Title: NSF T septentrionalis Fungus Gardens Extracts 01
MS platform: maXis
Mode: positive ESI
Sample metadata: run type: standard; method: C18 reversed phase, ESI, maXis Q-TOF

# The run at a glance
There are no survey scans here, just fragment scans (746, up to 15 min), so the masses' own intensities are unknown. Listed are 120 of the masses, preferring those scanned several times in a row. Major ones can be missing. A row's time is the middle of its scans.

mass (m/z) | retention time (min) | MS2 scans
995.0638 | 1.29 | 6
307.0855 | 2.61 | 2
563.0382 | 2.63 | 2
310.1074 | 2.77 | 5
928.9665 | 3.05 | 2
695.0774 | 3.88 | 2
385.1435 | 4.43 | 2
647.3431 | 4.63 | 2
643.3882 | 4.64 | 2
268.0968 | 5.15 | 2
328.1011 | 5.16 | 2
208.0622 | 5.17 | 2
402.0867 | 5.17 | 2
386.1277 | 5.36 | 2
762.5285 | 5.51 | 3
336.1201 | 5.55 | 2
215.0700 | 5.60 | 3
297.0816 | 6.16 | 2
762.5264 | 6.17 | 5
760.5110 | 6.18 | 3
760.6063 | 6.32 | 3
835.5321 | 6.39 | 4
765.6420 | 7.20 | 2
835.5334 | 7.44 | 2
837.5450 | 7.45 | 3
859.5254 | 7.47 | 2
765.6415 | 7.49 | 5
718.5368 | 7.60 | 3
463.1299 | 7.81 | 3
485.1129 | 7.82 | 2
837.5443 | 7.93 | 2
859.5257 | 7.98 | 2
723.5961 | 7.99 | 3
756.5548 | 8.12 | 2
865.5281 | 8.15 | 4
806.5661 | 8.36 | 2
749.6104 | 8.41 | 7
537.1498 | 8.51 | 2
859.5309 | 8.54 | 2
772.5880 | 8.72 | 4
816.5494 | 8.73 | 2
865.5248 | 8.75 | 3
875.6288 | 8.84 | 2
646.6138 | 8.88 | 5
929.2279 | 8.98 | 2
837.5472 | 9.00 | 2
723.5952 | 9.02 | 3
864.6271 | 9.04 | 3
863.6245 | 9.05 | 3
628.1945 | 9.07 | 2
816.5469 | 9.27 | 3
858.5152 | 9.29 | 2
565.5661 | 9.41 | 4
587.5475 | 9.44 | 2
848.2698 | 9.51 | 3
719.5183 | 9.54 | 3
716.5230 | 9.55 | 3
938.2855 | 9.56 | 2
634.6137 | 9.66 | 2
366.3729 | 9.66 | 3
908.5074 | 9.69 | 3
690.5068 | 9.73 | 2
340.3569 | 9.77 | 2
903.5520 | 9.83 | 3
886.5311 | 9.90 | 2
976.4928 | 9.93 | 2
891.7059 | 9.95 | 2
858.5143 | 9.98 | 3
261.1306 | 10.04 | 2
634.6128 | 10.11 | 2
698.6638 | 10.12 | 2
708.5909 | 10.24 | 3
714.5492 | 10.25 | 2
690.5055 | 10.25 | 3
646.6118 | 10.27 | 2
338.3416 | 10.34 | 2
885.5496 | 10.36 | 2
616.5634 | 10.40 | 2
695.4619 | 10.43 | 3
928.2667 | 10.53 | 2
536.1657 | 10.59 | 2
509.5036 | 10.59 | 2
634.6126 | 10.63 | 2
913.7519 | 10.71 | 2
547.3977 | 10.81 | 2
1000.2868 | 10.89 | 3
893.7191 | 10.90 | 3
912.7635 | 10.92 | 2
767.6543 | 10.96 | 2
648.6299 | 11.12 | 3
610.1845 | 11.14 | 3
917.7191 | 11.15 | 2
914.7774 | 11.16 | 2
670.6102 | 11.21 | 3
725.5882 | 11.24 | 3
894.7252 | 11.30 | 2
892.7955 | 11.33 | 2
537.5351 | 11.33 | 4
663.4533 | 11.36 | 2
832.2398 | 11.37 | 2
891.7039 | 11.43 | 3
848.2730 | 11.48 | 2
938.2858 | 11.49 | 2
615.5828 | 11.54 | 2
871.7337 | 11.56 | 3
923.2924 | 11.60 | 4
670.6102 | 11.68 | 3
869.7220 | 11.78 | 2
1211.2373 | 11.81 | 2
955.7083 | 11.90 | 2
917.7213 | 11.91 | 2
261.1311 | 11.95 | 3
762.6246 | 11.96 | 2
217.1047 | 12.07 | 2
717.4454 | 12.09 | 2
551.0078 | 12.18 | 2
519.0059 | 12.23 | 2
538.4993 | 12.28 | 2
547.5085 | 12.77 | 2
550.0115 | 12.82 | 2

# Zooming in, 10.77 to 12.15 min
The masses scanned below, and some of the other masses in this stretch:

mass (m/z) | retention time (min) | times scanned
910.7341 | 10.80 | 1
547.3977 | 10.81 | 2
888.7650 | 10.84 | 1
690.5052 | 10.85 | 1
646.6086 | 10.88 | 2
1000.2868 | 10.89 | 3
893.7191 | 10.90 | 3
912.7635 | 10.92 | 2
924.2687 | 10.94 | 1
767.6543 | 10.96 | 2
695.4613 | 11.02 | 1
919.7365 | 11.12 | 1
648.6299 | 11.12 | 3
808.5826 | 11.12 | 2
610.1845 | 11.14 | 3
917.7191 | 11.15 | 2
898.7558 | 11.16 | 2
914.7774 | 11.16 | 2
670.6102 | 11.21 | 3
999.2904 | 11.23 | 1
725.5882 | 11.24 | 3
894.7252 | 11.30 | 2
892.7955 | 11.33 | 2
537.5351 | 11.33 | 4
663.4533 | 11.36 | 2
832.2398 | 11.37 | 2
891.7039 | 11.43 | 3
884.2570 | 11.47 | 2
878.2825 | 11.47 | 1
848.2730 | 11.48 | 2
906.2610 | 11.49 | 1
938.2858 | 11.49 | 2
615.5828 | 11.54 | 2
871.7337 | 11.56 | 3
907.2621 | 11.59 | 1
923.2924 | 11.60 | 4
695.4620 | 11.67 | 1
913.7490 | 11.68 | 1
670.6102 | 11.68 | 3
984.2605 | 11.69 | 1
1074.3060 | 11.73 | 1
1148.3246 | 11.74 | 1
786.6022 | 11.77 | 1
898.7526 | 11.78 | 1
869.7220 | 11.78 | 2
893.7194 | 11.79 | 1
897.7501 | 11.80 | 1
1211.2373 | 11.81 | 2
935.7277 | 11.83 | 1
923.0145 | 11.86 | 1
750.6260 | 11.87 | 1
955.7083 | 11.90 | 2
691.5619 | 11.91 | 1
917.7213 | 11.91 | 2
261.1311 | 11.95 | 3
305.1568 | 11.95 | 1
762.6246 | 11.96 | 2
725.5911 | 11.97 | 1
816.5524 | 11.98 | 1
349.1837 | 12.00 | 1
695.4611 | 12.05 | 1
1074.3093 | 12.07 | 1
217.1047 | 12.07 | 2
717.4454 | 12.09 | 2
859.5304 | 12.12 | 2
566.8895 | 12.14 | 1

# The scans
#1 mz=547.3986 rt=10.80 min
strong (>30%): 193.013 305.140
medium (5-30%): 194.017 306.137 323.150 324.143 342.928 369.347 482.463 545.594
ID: Ion formula C33H55O6+; adduct and structure open. A better scan would help confirm this.

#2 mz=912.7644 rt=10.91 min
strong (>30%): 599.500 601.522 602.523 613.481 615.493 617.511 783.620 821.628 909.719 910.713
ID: Ion formula C55H103NNaO7+; adduct and structure open. This ion alone may not settle the call.

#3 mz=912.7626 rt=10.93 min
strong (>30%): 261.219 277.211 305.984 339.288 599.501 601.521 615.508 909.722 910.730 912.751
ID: Ion formula C55H103NNaO7+; adduct and structure open. This ion alone may not settle the call.

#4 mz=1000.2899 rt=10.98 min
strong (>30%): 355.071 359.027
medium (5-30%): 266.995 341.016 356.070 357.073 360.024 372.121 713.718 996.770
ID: Reads as siloxane background ion. A better scan would help confirm this.

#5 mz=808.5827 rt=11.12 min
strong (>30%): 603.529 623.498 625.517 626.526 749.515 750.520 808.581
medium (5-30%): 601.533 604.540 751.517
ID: Likely formula C44H84NO8P ([M+Na]+, ion C44H84NNaO8P+). Likely class: Glycerophospholipids.

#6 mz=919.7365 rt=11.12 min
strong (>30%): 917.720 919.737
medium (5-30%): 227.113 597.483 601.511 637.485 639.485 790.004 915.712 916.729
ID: Tentative composition C57H100NaO7+. The call may need more than this one scan.

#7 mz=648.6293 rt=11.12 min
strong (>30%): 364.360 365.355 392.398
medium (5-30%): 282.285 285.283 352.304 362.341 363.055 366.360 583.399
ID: Tentative composition C42H82NO3+. A better scan would help confirm this.

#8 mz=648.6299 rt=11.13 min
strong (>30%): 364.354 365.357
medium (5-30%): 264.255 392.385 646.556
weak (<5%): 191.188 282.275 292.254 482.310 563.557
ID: Tentative composition C42H82NO3+. A better scan would help confirm this.

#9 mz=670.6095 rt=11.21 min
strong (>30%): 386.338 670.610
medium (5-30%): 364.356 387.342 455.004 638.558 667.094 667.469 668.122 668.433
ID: Tentative composition C42H81NNaO3+. This ion alone may not settle the call.

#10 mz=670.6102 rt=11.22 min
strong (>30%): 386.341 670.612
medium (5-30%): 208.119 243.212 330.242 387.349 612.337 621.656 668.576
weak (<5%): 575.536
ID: Tentative composition C42H81NNaO3+. This ion alone may not settle the call.

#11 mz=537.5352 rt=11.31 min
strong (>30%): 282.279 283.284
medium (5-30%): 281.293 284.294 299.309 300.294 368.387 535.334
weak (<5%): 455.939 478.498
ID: [M+H]+ of C34H68N2O2; a weak lead is N-[2-(hexadecanoylamino)ethyl]hexadecanamide, CCCCCCCCCCCCCCCC(=O)NCCNC(=O)CCCCCCCCCCCCCCC or something close to it. A better scan would help confirm this.

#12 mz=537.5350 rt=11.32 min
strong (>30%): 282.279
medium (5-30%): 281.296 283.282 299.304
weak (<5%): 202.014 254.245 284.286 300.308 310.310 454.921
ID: [M+H]+ of C34H68N2O2; a weak lead is N-[2-(hexadecanoylamino)ethyl]hexadecanamide, CCCCCCCCCCCCCCCC(=O)NCCNC(=O)CCCCCCCCCCCCCCC or something close to it. A better scan would help confirm this.

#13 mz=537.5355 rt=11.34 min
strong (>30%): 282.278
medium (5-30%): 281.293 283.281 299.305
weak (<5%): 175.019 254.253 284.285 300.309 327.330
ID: [M+H]+ of C34H68N2O2; a weak lead is N-[2-(hexadecanoylamino)ethyl]hexadecanamide, CCCCCCCCCCCCCCCC(=O)NCCNC(=O)CCCCCCCCCCCCCCC or something close to it. A better scan would help confirm this.

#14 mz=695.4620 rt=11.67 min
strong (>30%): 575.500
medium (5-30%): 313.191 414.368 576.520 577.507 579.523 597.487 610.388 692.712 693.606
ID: Mass differences fit H3PO4 to 597.487. Probably PA 34:2, C37H69O8P, as [M+Na]+.

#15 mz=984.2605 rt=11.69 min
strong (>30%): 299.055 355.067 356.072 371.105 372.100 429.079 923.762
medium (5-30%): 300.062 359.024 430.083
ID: Reads as siloxane background ion. A better scan would help confirm this.

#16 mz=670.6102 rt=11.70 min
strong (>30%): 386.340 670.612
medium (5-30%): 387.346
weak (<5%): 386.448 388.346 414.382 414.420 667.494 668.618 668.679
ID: Tentative composition C42H81NNaO3+. This ion alone may not settle the call.

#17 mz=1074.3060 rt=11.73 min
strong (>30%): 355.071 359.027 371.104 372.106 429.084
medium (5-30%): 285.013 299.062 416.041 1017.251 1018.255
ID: Reads as siloxane background ion. A better scan would help confirm this.

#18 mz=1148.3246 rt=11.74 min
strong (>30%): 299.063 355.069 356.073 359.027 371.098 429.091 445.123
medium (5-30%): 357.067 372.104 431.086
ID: Reads as siloxane background ion.

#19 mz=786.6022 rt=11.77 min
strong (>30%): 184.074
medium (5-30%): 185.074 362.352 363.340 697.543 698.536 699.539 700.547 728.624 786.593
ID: phosphatidylcholine; PC 36:2; C44H84NO8P; [M+H]+.

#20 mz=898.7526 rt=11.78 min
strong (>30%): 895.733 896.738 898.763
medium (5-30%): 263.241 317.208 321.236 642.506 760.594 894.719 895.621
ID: Tentative composition C55H102NaO7+. What was isolated is the M+1 isotope of that ion.

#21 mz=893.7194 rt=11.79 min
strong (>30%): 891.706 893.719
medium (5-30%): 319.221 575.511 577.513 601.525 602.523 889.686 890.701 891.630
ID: Tentative composition C55H98NaO7+. The call may need more than this one scan.

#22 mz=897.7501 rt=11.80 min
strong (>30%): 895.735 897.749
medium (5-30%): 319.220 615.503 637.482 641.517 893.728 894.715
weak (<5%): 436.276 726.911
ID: Tentative composition C55H102NaO7+. A better scan would help confirm this.

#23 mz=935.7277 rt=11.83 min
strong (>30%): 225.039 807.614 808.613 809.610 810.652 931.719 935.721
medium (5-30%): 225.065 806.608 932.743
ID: Tentative composition C57H100NaO8+. The call may need more than this one scan.

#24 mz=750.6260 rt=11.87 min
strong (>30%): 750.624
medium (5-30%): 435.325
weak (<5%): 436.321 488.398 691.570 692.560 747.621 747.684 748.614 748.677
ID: Tentative composition C45H84NO7+. A better scan would help confirm this.

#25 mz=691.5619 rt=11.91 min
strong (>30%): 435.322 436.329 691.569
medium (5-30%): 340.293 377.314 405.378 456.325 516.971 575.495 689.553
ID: Tentative composition C44H76NaO4+.

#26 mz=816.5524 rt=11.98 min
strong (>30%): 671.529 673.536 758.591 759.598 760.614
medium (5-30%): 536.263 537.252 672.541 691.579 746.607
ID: Tentative composition C47H79NO8P+. Some main peaks are unassigned, so the spectrum may be mixed.

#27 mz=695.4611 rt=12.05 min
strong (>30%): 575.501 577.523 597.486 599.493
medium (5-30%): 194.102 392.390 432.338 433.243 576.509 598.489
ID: Mass differences fit H3PO4 to 597.486. Probably PA 34:2, C37H69O8P, as [M+Na]+.

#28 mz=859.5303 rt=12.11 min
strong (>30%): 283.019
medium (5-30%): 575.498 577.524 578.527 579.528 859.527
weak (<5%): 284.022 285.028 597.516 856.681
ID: Likely formula C43H81O13P ([M+Na]+, ion C43H81NaO13P+). Likely class: Glycerophospholipids.

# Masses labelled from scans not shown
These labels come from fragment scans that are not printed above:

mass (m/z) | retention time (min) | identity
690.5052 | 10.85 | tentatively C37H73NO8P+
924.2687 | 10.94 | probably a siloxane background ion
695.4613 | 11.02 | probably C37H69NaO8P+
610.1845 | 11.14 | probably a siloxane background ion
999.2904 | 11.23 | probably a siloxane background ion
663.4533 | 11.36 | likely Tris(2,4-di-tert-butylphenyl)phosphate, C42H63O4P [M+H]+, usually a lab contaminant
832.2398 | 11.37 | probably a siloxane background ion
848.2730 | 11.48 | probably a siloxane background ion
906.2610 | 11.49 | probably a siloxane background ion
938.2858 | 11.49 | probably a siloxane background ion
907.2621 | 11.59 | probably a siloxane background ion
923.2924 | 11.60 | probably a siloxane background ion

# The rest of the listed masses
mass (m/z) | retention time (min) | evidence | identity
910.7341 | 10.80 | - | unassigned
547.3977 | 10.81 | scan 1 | probably C33H55O6+
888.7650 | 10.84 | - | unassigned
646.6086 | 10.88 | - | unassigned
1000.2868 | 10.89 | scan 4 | probably a siloxane background ion
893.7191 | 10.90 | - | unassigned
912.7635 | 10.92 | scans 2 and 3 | probably C55H103NNaO7+
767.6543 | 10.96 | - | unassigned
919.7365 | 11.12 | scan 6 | tentatively C57H100NaO7+
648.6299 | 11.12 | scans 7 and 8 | tentatively C42H82NO3+
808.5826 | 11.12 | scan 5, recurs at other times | probably C44H84NO8P [M+Na]+ (perhaps background, or a peak's tail)
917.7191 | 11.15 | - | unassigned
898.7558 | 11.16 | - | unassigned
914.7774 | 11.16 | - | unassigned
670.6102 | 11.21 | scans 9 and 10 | tentatively C42H81NNaO3+
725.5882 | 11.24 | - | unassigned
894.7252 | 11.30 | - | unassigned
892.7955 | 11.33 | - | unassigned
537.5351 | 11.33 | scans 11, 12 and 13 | tentatively N-[2-(hexadecanoylamino)ethyl]hexadecanamide or an isomer, C34H68N2O2 [M+H]+, usually a lab contaminant
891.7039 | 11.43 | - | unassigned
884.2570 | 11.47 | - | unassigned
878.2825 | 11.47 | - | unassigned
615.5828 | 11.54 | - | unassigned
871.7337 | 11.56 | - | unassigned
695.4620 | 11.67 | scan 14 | likely PA 34:2, C37H69O8P [M+Na]+
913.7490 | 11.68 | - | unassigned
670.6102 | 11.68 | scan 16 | tentatively C42H81NNaO3+
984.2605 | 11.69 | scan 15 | probably a siloxane background ion
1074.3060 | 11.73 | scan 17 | probably a siloxane background ion
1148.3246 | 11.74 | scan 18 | probably a siloxane background ion
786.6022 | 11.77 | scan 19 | PC 36:2, C44H84NO8P [M+H]+
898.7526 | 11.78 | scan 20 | perhaps an isotope peak of C55H102NaO7+
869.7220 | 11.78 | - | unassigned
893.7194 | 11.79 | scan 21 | tentatively C55H98NaO7+
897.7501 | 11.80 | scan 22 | tentatively C55H102NaO7+
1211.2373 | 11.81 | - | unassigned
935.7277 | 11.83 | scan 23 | tentatively C57H100NaO8+
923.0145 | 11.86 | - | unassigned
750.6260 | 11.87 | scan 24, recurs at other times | tentatively C45H84NO7+ (perhaps background, or a peak's tail)
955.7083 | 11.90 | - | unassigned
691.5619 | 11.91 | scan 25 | tentatively C44H76NaO4+
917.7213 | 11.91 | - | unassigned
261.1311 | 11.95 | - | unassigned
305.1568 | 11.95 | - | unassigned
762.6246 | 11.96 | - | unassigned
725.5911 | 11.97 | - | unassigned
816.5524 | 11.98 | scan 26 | tentatively C47H79NO8P+ (the spectrum may be mixed)
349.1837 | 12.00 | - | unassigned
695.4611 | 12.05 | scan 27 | likely PA 34:2, C37H69O8P [M+Na]+
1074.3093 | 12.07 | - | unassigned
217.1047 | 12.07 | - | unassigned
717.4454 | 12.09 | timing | probably [M+2Na-H]+ of the molecule that gives 695.4611 (likely PA 34:2)
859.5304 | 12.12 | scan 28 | probably C43H81O13P [M+Na]+
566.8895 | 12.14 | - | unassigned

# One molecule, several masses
- At 12.05 min, 2 masses probably come from one molecule, likely PA 34:2 (C37H69O8P): 695.4611 [M+Na]+ and 717.4454 [M+2Na-H]+.